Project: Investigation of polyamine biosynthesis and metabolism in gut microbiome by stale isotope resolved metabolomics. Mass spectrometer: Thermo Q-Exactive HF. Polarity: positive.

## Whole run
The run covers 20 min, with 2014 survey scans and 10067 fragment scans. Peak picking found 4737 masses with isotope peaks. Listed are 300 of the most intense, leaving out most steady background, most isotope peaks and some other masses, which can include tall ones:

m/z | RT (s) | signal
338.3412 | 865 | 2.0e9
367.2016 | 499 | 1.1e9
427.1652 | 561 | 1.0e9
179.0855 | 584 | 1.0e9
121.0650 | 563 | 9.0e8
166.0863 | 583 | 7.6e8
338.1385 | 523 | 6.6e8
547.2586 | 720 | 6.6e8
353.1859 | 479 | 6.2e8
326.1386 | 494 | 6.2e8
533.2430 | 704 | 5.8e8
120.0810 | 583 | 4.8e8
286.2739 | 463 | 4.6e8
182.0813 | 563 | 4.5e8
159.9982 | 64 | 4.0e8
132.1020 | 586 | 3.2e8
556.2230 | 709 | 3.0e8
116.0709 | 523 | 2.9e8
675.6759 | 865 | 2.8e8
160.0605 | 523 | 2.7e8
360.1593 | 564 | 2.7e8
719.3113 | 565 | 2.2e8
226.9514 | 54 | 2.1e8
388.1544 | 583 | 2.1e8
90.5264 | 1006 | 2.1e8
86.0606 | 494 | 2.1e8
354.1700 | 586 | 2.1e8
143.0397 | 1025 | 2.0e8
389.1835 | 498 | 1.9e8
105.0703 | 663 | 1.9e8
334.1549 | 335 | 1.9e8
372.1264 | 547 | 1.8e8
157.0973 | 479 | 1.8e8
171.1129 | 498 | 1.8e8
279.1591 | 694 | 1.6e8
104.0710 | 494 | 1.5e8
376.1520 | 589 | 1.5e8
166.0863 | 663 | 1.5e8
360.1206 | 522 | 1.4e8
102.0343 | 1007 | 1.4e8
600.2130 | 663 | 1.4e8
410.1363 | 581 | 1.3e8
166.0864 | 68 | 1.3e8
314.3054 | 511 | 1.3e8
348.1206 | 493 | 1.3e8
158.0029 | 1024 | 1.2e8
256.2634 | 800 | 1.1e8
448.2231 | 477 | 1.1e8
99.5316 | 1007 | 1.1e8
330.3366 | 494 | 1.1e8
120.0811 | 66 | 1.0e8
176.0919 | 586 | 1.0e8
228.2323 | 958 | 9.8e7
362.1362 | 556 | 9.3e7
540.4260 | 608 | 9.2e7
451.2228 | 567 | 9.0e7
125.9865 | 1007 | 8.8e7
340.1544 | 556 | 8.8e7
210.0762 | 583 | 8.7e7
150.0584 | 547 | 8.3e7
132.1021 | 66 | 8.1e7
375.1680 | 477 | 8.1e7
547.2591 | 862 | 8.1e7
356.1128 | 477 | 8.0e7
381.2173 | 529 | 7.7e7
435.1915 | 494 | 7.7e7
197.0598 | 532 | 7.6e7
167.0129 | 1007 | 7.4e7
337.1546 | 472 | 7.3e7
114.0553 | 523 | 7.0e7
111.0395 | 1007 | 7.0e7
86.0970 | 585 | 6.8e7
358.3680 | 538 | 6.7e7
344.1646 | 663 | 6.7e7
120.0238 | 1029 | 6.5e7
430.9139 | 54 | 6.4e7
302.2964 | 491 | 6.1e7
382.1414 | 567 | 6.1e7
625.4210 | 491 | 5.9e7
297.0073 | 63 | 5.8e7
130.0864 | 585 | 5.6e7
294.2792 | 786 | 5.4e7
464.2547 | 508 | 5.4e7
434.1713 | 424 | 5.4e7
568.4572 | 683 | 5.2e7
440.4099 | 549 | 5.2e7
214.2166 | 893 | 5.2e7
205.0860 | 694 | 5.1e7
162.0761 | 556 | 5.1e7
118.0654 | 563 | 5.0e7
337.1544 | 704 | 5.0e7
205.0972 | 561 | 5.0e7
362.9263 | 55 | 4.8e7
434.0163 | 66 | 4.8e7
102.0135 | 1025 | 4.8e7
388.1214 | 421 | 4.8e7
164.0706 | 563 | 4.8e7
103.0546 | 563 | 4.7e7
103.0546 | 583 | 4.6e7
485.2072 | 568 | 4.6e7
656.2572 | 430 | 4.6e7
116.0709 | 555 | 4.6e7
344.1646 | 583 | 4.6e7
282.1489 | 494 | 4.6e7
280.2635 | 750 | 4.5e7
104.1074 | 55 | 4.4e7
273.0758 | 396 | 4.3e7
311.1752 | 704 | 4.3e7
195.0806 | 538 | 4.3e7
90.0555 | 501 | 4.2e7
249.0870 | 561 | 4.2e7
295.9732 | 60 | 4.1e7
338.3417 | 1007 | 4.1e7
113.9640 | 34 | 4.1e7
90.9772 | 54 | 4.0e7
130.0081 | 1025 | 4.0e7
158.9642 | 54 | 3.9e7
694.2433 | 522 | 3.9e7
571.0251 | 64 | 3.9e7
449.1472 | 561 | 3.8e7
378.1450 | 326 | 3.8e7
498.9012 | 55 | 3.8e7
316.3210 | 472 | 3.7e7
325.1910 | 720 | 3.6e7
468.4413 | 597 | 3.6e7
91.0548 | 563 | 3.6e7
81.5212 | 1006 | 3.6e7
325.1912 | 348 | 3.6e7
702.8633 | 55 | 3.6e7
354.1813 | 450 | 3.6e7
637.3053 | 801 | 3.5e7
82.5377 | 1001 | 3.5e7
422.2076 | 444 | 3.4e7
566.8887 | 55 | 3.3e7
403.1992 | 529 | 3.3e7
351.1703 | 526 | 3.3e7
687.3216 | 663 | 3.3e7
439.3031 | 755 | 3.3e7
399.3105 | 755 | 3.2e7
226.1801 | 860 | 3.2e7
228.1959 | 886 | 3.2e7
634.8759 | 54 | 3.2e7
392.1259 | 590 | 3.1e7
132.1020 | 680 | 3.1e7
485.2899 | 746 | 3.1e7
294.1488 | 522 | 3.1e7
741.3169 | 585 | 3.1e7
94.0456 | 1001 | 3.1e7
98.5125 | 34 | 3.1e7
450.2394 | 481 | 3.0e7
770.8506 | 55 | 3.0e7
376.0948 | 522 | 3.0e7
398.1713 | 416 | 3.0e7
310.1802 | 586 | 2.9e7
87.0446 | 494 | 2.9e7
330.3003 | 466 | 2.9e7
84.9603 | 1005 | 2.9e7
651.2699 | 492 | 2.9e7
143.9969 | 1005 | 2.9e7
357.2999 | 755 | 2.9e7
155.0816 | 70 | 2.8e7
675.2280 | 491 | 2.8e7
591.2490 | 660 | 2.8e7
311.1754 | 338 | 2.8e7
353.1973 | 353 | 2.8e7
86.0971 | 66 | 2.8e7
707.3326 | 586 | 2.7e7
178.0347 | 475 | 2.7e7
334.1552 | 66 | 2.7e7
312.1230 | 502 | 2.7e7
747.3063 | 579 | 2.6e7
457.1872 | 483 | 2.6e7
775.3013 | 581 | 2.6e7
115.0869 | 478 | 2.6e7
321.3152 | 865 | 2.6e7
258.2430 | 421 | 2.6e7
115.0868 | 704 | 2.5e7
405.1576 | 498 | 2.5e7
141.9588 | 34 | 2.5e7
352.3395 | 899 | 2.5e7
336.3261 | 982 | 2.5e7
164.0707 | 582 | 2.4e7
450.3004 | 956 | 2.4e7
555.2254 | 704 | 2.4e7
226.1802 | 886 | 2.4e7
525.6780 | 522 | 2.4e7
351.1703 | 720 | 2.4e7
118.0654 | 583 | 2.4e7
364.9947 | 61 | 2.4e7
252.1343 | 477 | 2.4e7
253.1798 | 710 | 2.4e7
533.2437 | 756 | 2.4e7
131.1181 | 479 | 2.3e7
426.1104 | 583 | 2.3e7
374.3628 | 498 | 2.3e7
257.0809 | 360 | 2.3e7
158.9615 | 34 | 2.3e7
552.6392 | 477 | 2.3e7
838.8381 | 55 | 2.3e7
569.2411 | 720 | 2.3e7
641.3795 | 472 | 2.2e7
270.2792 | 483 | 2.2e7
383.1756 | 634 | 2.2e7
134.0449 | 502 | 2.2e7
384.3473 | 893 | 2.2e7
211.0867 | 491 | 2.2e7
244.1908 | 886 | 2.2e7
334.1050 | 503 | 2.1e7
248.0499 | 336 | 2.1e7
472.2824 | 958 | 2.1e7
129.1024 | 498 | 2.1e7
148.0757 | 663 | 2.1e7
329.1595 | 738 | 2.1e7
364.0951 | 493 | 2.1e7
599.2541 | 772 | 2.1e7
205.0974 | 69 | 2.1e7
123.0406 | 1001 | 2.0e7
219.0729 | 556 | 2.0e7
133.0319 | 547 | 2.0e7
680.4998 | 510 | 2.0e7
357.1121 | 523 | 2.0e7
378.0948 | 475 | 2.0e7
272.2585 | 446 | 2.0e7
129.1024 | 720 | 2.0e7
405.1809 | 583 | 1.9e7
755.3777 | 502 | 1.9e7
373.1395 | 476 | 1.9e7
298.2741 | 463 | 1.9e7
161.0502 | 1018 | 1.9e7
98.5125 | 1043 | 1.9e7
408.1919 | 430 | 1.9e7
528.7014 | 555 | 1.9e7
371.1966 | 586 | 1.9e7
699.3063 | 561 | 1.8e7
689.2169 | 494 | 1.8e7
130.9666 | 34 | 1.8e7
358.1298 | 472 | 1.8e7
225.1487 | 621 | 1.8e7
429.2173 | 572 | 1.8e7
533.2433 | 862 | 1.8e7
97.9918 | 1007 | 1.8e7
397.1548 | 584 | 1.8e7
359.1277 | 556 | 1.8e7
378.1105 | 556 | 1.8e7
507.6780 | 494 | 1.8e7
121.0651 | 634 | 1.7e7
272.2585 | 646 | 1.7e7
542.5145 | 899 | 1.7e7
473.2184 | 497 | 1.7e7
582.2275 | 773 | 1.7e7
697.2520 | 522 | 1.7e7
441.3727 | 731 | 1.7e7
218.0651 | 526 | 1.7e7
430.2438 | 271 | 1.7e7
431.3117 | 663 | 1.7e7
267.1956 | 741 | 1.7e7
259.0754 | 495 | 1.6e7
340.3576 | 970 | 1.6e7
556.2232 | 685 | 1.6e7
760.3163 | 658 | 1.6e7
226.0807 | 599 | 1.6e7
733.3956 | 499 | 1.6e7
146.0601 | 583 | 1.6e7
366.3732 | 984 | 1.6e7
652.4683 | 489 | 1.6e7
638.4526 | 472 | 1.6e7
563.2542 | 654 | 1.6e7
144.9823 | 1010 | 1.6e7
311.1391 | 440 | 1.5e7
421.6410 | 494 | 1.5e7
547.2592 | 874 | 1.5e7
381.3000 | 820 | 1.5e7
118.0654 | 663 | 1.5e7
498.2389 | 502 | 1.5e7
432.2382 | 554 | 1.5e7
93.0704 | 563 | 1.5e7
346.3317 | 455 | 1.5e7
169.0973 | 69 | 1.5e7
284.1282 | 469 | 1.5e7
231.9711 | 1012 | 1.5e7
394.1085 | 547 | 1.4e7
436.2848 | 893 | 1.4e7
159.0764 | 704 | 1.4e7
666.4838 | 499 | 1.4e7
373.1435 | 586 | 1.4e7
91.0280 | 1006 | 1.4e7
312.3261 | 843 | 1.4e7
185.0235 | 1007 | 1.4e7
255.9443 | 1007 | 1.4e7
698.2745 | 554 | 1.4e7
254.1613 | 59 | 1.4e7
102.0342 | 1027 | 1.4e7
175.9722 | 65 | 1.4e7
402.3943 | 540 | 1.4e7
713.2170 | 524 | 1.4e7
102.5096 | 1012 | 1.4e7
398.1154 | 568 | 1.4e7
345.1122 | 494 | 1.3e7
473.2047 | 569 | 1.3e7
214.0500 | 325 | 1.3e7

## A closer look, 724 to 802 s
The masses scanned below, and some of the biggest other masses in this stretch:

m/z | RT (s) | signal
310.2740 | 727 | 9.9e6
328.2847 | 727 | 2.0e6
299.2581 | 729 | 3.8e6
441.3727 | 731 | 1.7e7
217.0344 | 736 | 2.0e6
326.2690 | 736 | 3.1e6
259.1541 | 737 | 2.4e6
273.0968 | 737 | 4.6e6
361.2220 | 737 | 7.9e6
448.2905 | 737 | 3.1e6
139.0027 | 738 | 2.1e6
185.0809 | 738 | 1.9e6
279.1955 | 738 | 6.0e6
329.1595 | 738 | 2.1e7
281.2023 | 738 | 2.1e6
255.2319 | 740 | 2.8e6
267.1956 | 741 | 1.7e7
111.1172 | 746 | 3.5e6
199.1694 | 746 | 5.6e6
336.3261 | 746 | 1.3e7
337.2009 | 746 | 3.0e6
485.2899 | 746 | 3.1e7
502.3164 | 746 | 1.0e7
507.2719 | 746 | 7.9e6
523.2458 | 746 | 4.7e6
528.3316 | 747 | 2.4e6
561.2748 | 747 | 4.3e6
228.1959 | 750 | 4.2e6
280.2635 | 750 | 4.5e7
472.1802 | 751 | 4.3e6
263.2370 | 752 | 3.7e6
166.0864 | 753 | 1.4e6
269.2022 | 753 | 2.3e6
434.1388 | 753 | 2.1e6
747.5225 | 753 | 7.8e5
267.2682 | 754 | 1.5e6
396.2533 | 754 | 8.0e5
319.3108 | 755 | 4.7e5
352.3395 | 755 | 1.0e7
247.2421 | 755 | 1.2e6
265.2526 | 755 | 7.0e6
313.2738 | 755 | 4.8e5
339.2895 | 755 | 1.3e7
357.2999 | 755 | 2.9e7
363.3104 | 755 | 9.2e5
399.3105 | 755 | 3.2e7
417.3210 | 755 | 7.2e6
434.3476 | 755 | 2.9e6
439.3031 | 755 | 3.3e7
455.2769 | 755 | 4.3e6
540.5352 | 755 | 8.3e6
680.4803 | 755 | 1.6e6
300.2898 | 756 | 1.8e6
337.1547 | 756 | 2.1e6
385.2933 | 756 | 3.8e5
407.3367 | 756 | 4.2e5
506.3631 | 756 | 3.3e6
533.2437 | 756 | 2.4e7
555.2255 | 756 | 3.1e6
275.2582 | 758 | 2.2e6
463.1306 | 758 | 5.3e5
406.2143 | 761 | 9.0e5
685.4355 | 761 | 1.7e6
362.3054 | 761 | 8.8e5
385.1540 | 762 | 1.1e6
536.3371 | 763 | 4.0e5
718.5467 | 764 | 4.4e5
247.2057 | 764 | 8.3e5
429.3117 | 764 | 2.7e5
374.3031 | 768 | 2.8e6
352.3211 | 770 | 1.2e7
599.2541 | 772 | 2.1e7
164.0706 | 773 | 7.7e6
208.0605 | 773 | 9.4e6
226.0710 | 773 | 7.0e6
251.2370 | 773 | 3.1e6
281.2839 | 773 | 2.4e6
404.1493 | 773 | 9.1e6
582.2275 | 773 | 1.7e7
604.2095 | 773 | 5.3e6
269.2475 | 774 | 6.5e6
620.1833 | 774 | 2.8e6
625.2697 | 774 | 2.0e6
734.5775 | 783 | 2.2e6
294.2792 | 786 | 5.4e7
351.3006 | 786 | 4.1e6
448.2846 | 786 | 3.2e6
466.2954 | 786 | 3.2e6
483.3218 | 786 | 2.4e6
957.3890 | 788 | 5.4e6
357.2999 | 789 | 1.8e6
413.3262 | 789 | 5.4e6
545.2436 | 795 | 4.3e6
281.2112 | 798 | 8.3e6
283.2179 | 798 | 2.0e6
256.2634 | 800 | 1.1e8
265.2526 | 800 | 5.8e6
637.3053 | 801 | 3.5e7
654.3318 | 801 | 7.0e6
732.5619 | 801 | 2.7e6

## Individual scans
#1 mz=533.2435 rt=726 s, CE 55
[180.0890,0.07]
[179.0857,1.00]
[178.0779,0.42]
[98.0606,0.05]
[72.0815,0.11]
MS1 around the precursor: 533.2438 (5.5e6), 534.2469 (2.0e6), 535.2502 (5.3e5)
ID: Likely formula C34H32N2O4 ([M+H]+, ion C34H33N2O4+).
Structure candidates for C34H32N2O4 [M+H]+, most likely first:
0.23 O=C(NCCCCNC(=O)OCC1c2ccccc2-c2ccccc21)OCC1c2ccccc2-c2ccccc21 (in silico)
0.77 not listed
Peak formulas, by exact mass:
72.0815 C4H10N+
98.0606 C5H8NO+
178.0779 C14H10+•
179.0857 C14H11+

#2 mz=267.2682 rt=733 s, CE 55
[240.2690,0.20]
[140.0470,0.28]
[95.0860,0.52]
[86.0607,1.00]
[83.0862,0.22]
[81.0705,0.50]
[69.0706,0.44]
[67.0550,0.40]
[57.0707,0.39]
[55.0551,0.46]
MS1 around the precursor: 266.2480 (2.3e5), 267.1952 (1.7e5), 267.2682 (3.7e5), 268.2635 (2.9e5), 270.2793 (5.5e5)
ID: Ion formula C18H35O+; adduct and structure open.
Peak formulas, by exact mass:
55.0551 C4H7+
57.0707 C4H9+
67.0550 C5H7+
69.0706 C5H9+
81.0705 C6H9+
83.0862 C6H11+
95.0860 C7H11+

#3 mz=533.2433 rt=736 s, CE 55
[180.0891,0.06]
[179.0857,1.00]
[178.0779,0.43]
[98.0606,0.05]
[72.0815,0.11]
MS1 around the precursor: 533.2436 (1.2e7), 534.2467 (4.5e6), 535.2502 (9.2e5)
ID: Likely formula C34H32N2O4 ([M+H]+, ion C34H33N2O4+).
Structure candidates for C34H32N2O4 [M+H]+, most likely first:
0.23 O=C(NCCCCNC(=O)OCC1c2ccccc2-c2ccccc21)OCC1c2ccccc2-c2ccccc21 (in silico)
0.77 not listed
Peak formulas, by exact mass:
72.0815 C4H10N+
98.0606 C5H8NO+
178.0779 C14H10+•
179.0857 C14H11+

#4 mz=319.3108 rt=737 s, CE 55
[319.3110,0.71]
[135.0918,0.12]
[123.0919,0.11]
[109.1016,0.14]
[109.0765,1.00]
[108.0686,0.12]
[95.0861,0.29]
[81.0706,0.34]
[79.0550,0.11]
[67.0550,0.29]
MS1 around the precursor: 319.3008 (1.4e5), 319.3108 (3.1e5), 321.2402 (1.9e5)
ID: Tentative composition C21H39N2+.
Peak formulas, by exact mass:
67.0550 C5H7+
79.0550 C6H7+
81.0706 C6H9+
95.0861 C7H11+
108.0686 C6H8N2+•
109.0765 C6H9N2+
109.1016 C8H13+
123.0919 C7H11N2+
135.0918 C8H11N2+
319.3110 C21H39N2+ (precursor)

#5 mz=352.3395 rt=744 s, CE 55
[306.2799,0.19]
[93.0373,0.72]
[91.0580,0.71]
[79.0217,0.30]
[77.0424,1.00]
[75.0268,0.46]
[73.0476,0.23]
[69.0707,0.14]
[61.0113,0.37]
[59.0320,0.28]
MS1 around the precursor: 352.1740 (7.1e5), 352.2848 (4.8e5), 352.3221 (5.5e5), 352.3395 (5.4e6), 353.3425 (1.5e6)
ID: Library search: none. No confident formula. By mass alone: 69.0707 C5H9+.

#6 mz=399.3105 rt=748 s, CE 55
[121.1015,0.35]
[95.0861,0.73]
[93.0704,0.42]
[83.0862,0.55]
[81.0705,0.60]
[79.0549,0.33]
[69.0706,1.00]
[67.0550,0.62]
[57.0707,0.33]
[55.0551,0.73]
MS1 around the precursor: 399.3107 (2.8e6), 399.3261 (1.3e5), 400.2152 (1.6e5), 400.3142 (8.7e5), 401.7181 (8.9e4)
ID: Likely formula C23H42O5 ([M+H]+, ion C23H43O5+). Class: Glycerolipids.
Peak formulas, by exact mass:
55.0551 C4H7+
57.0707 C4H9+
67.0550 C5H7+
69.0706 C5H9+
79.0549 C6H7+
81.0705 C6H9+
83.0862 C6H11+
93.0704 C7H9+
95.0861 C7H11+
121.1015 C9H13+

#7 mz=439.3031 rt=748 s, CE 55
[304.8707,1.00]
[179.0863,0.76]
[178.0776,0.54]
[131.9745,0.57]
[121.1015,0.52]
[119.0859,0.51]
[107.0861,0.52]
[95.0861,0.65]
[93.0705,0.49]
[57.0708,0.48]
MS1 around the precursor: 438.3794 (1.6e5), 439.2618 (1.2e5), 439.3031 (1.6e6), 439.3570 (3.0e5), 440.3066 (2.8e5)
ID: Likely formula C23H44O6 ([M+Na]+, ion C23H44NaO6+). Another ion of the same compound would help confirm this.
Peak formulas, by exact mass:
57.0708 C4H9+
93.0705 C7H9+
95.0861 C7H11+
107.0861 C8H11+
119.0859 C9H11+
121.1015 C9H13+

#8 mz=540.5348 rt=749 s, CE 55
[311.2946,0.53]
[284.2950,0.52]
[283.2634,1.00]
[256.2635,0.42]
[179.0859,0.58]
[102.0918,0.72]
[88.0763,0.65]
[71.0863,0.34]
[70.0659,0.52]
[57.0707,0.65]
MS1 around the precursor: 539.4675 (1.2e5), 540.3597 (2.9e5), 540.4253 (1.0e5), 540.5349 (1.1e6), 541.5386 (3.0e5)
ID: Ion formula C34H70NO3+; adduct and structure open.
Peak formulas, by exact mass:
57.0707 C4H9+
71.0863 C5H11+

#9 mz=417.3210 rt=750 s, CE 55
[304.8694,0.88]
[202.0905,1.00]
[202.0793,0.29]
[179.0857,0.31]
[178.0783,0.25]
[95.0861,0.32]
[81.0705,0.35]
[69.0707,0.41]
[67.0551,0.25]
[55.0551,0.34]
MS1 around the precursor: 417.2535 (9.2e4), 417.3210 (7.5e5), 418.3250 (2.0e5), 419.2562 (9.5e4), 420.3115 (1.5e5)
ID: Appears at about the same time as scan 7, and the two masses fit one molecule, C23H44O6, as [M+Na]+ there and [M+H]+ here. That would make the ion C23H45O6+.

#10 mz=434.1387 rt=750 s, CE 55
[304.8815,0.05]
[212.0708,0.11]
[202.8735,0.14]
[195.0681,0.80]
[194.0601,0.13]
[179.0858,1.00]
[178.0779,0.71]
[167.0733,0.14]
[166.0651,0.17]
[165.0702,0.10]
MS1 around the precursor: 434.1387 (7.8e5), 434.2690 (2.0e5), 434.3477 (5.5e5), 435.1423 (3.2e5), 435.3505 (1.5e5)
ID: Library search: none. Tentative formulas, best first: C20H24N3O6S+ 0.43.

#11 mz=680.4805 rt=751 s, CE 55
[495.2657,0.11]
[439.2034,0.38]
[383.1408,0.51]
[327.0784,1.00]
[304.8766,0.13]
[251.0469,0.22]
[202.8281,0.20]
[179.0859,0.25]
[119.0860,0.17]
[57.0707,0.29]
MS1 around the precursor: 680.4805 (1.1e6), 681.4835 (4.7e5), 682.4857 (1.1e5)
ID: Likely formula C42H63O4P ([M+NH4]+, ion C42H67NO4P+).

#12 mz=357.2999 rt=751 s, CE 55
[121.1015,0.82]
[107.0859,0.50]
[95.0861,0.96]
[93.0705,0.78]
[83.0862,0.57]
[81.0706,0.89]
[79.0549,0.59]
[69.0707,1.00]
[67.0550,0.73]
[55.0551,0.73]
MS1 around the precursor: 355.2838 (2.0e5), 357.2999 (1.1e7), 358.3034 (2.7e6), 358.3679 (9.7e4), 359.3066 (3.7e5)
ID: Lipid MG 18:1 (C21H40O4, [M+H]+); chains and positions are not fixed.
Peak formulas, by exact mass:
55.0551 C4H7+
67.0550 C5H7+
69.0707 C5H9+
79.0549 C6H7+
81.0706 C6H9+
83.0862 C6H11+
93.0705 C7H9+
95.0861 C7H11+
107.0859 C8H11+
121.1015 C9H13+

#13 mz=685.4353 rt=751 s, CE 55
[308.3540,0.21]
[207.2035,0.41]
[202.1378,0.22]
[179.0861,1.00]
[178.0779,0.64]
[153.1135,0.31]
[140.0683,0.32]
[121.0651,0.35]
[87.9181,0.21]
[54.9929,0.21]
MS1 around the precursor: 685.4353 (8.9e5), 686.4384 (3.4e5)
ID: Tentative composition C42H63NaO4P+. Another ion of the same compound would help confirm this. Much of the strong signal is not assigned to this ion.

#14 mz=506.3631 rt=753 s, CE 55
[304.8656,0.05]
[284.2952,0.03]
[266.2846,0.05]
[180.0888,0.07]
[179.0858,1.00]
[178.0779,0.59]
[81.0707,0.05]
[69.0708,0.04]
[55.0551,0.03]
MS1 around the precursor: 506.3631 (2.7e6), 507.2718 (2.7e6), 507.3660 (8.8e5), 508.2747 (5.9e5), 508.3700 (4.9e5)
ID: Tentative composition C33H48NO3+.
Peak formulas, by exact mass:
69.0708 C5H9+
81.0707 C6H9+
178.0779 C14H10+•
179.0858 C14H11+
266.2846 C18H36N+

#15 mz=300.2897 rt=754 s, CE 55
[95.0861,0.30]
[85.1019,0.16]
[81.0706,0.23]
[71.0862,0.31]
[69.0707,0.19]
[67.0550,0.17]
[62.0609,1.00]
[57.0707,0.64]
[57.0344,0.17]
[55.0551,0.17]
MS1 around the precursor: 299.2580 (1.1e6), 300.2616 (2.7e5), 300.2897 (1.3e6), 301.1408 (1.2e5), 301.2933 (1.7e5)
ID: Lipid: NAE 16:0 (C18H37NO2, [M+H]+). The spectrum gives chain length, not branching or attachment site.
Peak formulas, by exact mass:
55.0551 C4H7+
57.0344 C3H5O+
57.0707 C4H9+
62.0609 C2H8NO+
67.0550 C5H7+
69.0707 C5H9+
71.0862 C5H11+
81.0706 C6H9+
85.1019 C6H13+
95.0861 C7H11+

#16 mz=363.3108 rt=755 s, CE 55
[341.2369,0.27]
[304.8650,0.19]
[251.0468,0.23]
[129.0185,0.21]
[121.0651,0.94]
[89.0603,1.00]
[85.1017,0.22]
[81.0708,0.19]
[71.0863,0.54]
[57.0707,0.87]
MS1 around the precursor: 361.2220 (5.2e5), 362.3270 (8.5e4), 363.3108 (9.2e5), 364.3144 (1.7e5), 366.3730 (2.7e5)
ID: [M+H]+ of C20H42O5; a weak lead is 3,6,9,12-Tetraoxatetracosan-1-ol, CCCCCCCCCCCCOCCOCCOCCOCCO or something close to it. Class: Organooxygen compounds.
Structure candidates for C20H42O5 [M+H]+, most likely first:
0.10 3,6,9,12-Tetraoxatetracosan-1-ol, CCCCCCCCCCCCOCCOCCOCCOCCO
0.90 not listed
Peak formulas, by exact mass:
57.0707 C4H9+
71.0863 C5H11+
81.0708 C6H9+
85.1017 C6H13+
121.0651 C8H9O+

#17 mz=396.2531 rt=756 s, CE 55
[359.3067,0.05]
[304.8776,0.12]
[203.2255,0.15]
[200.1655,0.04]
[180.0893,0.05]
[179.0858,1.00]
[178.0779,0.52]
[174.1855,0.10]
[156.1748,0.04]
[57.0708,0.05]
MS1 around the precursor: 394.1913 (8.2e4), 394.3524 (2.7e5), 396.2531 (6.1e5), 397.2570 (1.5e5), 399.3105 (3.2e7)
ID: Likely formula C25H33NO3 ([M+H]+, ion C25H34NO3+).
Structure candidates for C25H33NO3 [M+H]+, most likely first:
0.34 9H-fluoren-9-ylmethyl N-(1-hydroxydecan-2-yl)carbamate, CCCCCCCCC(CO)NC(=O)OCC1c2ccccc2-c2ccccc21
0.03 CC(C)(C)C(O)(CNC(=O)OCC1c2ccccc2-c2ccccc21)C(C)(C)C
0.63 not listed
Peak formulas, by exact mass:
57.0708 C4H9+
174.1855 C10H24NO+
178.0779 C14H10+•
179.0858 C14H11+
200.1655 C11H22NO2+

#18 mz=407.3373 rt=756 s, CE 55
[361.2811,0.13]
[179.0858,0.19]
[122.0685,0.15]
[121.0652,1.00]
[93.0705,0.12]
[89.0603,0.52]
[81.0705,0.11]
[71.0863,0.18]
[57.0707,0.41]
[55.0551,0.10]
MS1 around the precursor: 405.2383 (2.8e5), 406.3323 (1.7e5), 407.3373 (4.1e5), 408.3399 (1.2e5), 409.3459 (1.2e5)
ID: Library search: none. No confident formula. By mass alone: 121.0652 C8H9O+, 93.0705 C7H9+, 89.0603 C4H9O2+, 81.0705 C6H9+, 71.0863 C5H11+, 57.0707 C4H9+. Commonly read as 89.0603 (polyethylene glycol unit), though other structures fit.

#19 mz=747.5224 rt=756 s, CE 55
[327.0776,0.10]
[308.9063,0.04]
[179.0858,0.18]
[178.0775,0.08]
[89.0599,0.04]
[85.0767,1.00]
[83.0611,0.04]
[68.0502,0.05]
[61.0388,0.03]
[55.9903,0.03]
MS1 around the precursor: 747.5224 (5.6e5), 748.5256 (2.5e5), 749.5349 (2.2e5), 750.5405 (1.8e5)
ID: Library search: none. No confident formula. By mass alone: 85.0767 C4H9N2+, 68.0502 C4H6N+.

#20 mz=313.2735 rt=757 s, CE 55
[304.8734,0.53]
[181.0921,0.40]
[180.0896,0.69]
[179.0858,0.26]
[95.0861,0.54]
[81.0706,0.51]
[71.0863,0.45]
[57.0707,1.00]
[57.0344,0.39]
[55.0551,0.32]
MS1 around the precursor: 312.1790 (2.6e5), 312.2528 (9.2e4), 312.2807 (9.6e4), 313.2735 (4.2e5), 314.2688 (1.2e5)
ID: Ion formula C19H37O3+; adduct and structure open.
Peak formulas, by exact mass:
55.0551 C4H7+
57.0344 C3H5O+
57.0707 C4H9+
71.0863 C5H11+
81.0706 C6H9+
95.0861 C7H11+

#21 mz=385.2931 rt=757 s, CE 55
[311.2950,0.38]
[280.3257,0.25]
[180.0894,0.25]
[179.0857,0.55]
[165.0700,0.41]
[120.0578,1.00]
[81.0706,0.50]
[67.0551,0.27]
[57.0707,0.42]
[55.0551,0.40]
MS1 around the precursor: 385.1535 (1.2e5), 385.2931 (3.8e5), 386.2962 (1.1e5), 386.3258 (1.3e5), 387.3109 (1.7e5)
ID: Elutes with scan 16, and the two masses fit one molecule, C20H42O5, as [M+H]+ there and [M+Na]+ here. That would make the ion C20H42NaO5+.

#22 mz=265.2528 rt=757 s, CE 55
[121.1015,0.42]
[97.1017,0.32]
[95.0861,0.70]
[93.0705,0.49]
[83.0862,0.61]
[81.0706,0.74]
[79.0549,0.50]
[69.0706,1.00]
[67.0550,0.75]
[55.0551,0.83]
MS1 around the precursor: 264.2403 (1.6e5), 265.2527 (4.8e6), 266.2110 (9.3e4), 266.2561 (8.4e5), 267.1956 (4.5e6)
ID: Ion formula C18H33O+; adduct and structure open.
Peak formulas, by exact mass:
55.0551 C4H7+
67.0550 C5H7+
69.0706 C5H9+
79.0549 C6H7+
81.0706 C6H9+
83.0862 C6H11+
93.0705 C7H9+
95.0861 C7H11+
97.1017 C7H13+
121.1015 C9H13+

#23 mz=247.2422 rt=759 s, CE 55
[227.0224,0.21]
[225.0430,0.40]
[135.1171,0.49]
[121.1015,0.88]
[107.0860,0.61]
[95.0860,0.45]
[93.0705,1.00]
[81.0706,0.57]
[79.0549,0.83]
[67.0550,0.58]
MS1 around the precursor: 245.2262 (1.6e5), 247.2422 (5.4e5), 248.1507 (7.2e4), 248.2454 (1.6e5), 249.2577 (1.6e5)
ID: Ion formula C18H31+; adduct and structure open.
Structure candidates, most likely first:
0.06 octadeca-7,9,12-trien-6-ol, CCCCCC=CCC=CC=CC(O)CCCCC as [M+H-H2O]+
0.05 octadeca-9,12,15-trien-8-ol, CCC=CCC=CCC=CC(O)CCCCCCC as [M+H-H2O]+
0.03 octadeca-3,6,9,12-tetraene, CCC=CCC=CCC=CCC=CCCCCC as [M+H]+
0.86 not listed
Peak formulas, by exact mass:
67.0550 C5H7+
79.0549 C6H7+
81.0706 C6H9+
93.0705 C7H9+
95.0860 C7H11+
107.0860 C8H11+
121.1015 C9H13+
135.1171 C10H15+

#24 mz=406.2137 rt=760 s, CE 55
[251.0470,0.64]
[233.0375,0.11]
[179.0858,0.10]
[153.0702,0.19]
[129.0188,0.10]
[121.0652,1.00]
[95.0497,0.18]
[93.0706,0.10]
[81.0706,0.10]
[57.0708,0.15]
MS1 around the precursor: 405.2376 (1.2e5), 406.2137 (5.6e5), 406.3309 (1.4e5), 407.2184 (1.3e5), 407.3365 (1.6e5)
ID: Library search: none. No confident formula. By mass alone: 129.0188 C5H5O4+, 121.0652 C8H9O+, 95.0497 C6H7O+, 93.0706 C7H9+, 81.0706 C6H9+.

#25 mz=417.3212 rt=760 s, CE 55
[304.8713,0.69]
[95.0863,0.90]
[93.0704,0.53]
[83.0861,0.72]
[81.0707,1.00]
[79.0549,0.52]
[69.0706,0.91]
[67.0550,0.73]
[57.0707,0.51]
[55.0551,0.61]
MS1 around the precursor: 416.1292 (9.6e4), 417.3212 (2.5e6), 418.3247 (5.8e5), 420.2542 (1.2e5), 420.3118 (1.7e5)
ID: This mass peaks at the same time as that of scan 7, and together they fit one molecule, C23H44O6, as [M+Na]+ there and [M+H]+ here. That would make the ion C23H45O6+.
Peak formulas, by exact mass:
55.0551 C4H7+
57.0707 C4H9+
67.0550 C5H7+
69.0706 C5H9+
79.0549 C6H7+
81.0707 C6H9+
83.0861 C6H11+
93.0704 C7H9+
95.0863 C7H11+

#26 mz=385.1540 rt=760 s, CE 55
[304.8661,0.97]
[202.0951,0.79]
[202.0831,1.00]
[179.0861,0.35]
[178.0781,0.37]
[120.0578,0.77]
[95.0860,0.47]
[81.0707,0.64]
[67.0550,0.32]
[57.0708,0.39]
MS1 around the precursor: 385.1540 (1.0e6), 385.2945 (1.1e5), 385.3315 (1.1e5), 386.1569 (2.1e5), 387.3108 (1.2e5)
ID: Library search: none. No confident formula. By mass alone: 95.0860 C7H11+, 81.0707 C6H9+, 67.0550 C5H7+.

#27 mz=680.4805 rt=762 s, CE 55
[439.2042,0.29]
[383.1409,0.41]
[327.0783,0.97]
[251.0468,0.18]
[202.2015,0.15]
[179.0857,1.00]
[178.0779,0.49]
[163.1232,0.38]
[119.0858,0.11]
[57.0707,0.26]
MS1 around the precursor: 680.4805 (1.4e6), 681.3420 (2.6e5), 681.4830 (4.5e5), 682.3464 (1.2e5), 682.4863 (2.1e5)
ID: Tentative composition C42H67NO4P+. Class: Organic phosphoric acids and derivatives.
Peak formulas, by exact mass:
57.0707 C4H9+
119.0858 C9H11+
179.0857 C14H11+
439.2042 C26H32O4P+

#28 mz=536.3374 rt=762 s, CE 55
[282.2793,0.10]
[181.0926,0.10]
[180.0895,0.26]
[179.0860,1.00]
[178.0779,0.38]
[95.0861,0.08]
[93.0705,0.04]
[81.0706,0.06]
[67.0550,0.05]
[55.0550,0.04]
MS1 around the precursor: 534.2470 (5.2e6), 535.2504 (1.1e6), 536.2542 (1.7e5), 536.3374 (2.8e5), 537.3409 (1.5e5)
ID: Tentative composition C33H46NO5+.
Peak formulas, by exact mass:
67.0550 C5H7+
81.0706 C6H9+
95.0861 C7H11+
178.0779 C14H10+•
179.0860 C14H11+

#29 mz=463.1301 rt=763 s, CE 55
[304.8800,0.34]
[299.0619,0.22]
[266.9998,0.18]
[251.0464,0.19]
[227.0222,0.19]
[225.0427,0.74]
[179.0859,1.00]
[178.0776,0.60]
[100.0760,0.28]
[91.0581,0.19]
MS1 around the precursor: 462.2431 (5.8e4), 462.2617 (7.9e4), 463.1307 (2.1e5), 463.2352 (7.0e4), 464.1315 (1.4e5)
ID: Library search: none. No confident formula. By mass alone: 100.0760 C5H10NO+.

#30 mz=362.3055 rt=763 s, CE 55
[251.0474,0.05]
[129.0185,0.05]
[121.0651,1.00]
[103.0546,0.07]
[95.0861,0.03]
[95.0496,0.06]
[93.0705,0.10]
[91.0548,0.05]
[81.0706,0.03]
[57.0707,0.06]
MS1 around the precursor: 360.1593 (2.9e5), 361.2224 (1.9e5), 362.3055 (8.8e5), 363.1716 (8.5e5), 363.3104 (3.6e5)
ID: Ion formula C23H40NO2+; adduct and structure open.
Peak formulas, by exact mass:
57.0707 C4H9+
91.0548 C7H7+
93.0705 C7H9+
95.0496 C6H7O+
103.0546 C8H7+
121.0651 C8H9O+

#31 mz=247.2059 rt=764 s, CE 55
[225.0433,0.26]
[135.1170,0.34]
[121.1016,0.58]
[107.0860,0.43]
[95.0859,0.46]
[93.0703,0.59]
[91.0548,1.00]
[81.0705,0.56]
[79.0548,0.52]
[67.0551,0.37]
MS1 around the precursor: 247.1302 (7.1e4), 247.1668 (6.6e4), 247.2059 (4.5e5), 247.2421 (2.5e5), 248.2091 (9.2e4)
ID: Ion formula C17H27O+; adduct and structure open.
Peak formulas, by exact mass:
67.0551 C5H7+
79.0548 C6H7+
81.0705 C6H9+
91.0548 C7H7+
93.0703 C7H9+
95.0859 C7H11+
107.0860 C8H11+
121.1016 C9H13+
135.1170 C10H15+

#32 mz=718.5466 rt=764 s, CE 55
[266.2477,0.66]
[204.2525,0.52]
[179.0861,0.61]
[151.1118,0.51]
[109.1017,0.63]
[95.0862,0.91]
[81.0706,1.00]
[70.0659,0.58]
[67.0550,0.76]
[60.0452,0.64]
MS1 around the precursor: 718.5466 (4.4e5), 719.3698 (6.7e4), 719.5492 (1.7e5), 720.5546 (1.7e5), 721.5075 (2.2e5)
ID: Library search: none. No confident formula. By mass alone: 109.1017 C8H13+, 95.0862 C7H11+, 81.0706 C6H9+, 70.0659 C4H8N+, 67.0550 C5H7+, 60.0452 C2H6NO+. Commonly read as 70.0659 (proline immonium), though other structures fit.

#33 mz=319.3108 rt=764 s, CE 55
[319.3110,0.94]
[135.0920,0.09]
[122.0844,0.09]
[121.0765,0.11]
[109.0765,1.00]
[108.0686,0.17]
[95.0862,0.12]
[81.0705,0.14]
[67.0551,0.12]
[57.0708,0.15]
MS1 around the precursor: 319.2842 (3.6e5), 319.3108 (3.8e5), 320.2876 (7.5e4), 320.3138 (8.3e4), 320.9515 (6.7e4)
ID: Ion formula C21H39N2+; adduct and structure open.
Peak formulas, by exact mass:
57.0708 C4H9+
67.0551 C5H7+
81.0705 C6H9+
95.0862 C7H11+
108.0686 C6H8N2+•
109.0765 C6H9N2+
121.0765 C7H9N2+
135.0920 C8H11N2+
319.3110 C21H39N2+ (precursor)

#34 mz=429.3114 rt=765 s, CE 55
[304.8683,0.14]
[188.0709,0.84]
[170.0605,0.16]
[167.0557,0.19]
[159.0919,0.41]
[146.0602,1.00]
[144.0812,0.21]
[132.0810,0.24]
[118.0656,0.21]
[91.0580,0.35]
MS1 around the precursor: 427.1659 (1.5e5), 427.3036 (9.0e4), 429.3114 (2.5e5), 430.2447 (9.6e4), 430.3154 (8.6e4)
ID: [M+H]+ of C26H40N2O3; a weak lead is 3-(1H-indol-3-yl)-2-(pentadecanoylamino)propanoic acid, CCCCCCCCCCCCCCC(=O)NC(Cc1c[nH]c2ccccc12)C(=O)O or something close to it. The candidate was generated in silico. Class: Carboxylic acids and derivatives.
Peak formulas, by exact mass:
118.0656 C8H8N+
132.0810 C9H10N+
144.0812 C10H10N+
146.0602 C9H8NO+
159.0919 C10H11N2+
170.0605 C11H8NO+
188.0709 C11H10NO2+

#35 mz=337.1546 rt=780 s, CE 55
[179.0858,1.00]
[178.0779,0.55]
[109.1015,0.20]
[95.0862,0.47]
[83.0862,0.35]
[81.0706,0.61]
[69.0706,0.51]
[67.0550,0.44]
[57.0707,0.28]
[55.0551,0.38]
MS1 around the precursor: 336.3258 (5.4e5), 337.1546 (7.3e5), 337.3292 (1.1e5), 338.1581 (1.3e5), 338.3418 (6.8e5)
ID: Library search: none. No confident formula. By mass alone: 109.1015 C8H13+, 95.0862 C7H11+, 83.0862 C6H11+, 81.0706 C6H9+, 69.0706 C5H9+, 67.0550 C5H7+.

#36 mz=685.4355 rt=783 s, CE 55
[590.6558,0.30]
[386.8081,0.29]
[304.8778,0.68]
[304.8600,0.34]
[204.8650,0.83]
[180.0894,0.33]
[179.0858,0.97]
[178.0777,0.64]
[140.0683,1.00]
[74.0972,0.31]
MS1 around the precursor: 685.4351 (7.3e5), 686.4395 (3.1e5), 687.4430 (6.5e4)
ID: Tentative composition C42H63NaO4P+. Another ion of the same compound would help confirm this. Much of the strong signal is not assigned to this ion.

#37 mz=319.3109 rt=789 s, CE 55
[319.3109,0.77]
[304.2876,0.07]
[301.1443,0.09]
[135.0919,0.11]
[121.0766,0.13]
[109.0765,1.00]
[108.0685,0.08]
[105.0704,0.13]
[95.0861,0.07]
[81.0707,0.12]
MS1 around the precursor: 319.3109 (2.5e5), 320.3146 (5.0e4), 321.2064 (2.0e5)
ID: Ion formula C21H39N2+; adduct and structure open.
Peak formulas, by exact mass:
81.0707 C6H9+
95.0861 C7H11+
105.0704 C8H9+
109.0765 C6H9N2+
121.0766 C7H9N2+
135.0919 C8H11N2+
319.3109 C21H39N2+ (precursor)

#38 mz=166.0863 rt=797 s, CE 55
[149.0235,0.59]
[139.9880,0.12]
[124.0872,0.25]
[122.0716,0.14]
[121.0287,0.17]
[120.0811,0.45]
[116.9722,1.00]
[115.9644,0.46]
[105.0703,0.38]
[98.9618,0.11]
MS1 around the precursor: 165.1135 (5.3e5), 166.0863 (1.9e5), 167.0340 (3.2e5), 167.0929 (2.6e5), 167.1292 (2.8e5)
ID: Likely formula C9H11NO2 ([M+H]+, ion C9H12NO2+). Much of the strong signal is not assigned to this ion. The spectrum may be mixed.

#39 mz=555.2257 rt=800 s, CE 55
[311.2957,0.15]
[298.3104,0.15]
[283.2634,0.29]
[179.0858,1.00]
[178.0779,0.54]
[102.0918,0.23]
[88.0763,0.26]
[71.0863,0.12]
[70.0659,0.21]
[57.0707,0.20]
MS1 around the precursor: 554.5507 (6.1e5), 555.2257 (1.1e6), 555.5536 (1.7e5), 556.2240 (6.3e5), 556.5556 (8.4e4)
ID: This mass peaks at the same time as that of scan 1, and together they fit one molecule, C34H32N2O4, as [M+H]+ there and [M+Na]+ here. That would make the ion C34H32N2NaO4+.
Peak formulas, by exact mass:
57.0707 C4H9+
70.0659 C4H8N+
71.0863 C5H11+
88.0763 C4H10NO+
102.0918 C5H12NO+
178.0779 C14H10+•
179.0858 C14H11+

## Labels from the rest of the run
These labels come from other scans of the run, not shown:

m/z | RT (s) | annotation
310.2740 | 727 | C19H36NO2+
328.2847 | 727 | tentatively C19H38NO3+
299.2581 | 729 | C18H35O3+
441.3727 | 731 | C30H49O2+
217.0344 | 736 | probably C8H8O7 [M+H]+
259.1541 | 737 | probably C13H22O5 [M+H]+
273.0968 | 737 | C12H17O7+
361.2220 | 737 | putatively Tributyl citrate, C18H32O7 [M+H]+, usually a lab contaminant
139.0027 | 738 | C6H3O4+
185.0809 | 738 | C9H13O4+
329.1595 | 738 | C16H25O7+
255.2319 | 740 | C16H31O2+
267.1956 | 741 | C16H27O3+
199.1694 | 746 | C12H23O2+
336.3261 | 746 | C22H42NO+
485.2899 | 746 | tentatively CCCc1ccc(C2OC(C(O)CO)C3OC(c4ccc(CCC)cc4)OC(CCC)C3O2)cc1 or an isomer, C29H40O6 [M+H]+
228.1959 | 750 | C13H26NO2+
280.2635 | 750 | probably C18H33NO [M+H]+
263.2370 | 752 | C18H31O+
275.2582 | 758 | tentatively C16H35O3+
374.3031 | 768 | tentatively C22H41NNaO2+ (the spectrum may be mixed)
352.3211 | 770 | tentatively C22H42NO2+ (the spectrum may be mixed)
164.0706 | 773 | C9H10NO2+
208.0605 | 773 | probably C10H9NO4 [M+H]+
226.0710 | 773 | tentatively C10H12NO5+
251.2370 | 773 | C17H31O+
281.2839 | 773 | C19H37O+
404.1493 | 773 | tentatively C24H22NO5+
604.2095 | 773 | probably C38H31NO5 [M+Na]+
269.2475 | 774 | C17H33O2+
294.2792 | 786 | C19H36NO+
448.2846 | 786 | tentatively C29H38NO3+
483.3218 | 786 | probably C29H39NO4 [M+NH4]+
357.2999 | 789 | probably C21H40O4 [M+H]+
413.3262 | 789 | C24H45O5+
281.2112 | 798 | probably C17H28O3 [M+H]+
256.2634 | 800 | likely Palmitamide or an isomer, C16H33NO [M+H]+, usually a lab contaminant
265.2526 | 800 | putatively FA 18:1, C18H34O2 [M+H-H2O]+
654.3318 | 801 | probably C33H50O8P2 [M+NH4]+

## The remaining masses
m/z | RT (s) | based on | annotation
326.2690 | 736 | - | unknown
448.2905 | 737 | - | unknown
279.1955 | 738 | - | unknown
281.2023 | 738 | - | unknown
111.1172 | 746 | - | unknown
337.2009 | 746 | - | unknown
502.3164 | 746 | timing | probably [M+NH4]+ of the molecule that gives 485.2899 (C29H40O6)
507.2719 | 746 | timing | probably [M+Na]+ of the molecule that gives 485.2899 (C29H40O6)
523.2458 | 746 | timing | probably [M+K]+ of the molecule that gives 485.2899 (C29H40O6)
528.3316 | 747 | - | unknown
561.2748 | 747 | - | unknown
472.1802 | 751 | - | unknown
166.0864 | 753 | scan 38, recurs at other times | probably C9H11NO2 [M+H]+ (the spectrum may be mixed) (perhaps background, or a peak's tail)
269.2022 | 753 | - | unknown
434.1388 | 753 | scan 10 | unknown
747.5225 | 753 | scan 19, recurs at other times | unknown (perhaps background, or a peak's tail)
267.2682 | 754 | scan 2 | C18H35O+
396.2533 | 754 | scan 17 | probably C25H33NO3 [M+H]+
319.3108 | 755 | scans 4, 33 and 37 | tentatively C21H39N2+
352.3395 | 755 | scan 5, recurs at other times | unknown (perhaps background, or a peak's tail)
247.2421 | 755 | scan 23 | C18H31+
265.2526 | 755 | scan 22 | C18H33O+
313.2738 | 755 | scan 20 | C19H37O3+
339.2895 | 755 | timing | probably [M+H-H2O]+ of the molecule that gives 357.2999 (MG 18:1)
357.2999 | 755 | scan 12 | MG 18:1, C21H40O4 [M+H]+
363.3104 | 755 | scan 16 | tentatively 3,6,9,12-Tetraoxatetracosan-1-ol or an isomer, C20H42O5 [M+H]+, usually a lab contaminant
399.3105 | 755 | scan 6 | probably C23H42O5 [M+H]+
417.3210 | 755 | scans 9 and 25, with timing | probably [M+H]+ of the molecule that gives 439.3031 (C23H44O6)
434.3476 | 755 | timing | probably [M+NH4]+ of the molecule that gives 439.3031 (C23H44O6)
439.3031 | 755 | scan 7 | probably C23H44O6 [M+Na]+
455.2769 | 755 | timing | probably [M+K]+ of the molecule that gives 439.3031 (C23H44O6)
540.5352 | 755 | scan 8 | C34H70NO3+
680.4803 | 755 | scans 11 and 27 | probably C42H63O4P [M+NH4]+
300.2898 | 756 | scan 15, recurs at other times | NAE 16:0, C18H37NO2 [M+H]+ (perhaps background, or a peak's tail)
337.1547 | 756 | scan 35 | unknown
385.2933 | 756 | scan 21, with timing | probably [M+Na]+ of the molecule that gives 363.3104 (tentatively 3,6,9,12-Tetraoxatetracosan-1-ol or an isomer), usually a lab contaminant
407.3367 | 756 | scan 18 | unknown
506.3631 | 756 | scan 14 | tentatively C33H48NO3+
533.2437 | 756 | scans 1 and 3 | probably C34H32N2O4 [M+H]+
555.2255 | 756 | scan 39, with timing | probably [M+Na]+ of the molecule that gives 533.2437 (C34H32N2O4)
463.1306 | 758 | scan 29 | unknown
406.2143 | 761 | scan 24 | unknown
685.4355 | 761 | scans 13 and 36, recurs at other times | tentatively C42H63NaO4P+ (the spectrum may be mixed) (perhaps background, or a peak's tail)
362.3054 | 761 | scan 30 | C23H40NO2+
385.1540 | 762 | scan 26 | unknown
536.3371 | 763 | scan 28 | tentatively C33H46NO5+
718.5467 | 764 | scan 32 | unknown
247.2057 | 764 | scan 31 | C17H27O+
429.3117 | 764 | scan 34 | tentatively 3-(1H-indol-3-yl)-2-(pentadecanoylamino)propanoic acid or an isomer, C26H40N2O3 [M+H]+
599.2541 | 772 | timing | probably [M+NH4]+ of the molecule that gives 604.2095 (C38H31NO5)
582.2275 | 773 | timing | probably [M+H]+ of the molecule that gives 604.2095 (C38H31NO5)
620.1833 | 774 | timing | probably [M+K]+ of the molecule that gives 604.2095 (C38H31NO5)
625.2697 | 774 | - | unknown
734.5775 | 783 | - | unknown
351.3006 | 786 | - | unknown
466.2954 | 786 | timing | probably [M+H]+ of the molecule that gives 483.3218 (C29H39NO4)
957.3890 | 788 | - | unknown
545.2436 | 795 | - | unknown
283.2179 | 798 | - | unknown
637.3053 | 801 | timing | probably [M+H]+ of the molecule that gives 654.3318 (C33H50O8P2)
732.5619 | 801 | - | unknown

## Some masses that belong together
- At 746 s, 4 masses probably come from one molecule, tentatively CCCc1ccc(C2OC(C(O)CO)C3OC(c4ccc(CCC)cc4)OC(CCC)C3O2)cc1 or an isomer (C29H40O6): 485.2899 [M+H]+, 507.2719 [M+Na]+, 502.3164 [M+NH4]+ and 523.2458 [M+K]+.
- At 755 s, 2 masses probably come from one molecule, MG 18:1 (C21H40O4): 357.2999 [M+H]+ and 339.2895 [M+H-H2O]+.
- At 755 s, 2 masses probably come from one molecule, tentatively 3,6,9,12-Tetraoxatetracosan-1-ol or an isomer (C20H42O5), usually a lab contaminant: 363.3104 [M+H]+ and 385.2933 [M+Na]+.
- At 755 s, 4 masses probably come from one molecule, C23H44O6: 439.3031 [M+Na]+, 417.3210 [M+H]+, 434.3476 [M+NH4]+ and 455.2769 [M+K]+.
- At 756 s, 2 masses probably come from one molecule, C34H32N2O4: 533.2437 [M+H]+ and 555.2255 [M+Na]+.
- At 773 s, 4 masses probably come from one molecule, C38H31NO5: 604.2095 [M+Na]+, 582.2275 [M+H]+, 599.2541 [M+NH4]+ and 620.1833 [M+K]+.
- At 786 s, 2 masses probably come from one molecule, C29H39NO4: 483.3218 [M+NH4]+ and 466.2954 [M+H]+.
- At 801 s, 2 masses probably come from one molecule, C33H50O8P2: 654.3318 [M+NH4]+ and 637.3053 [M+H]+.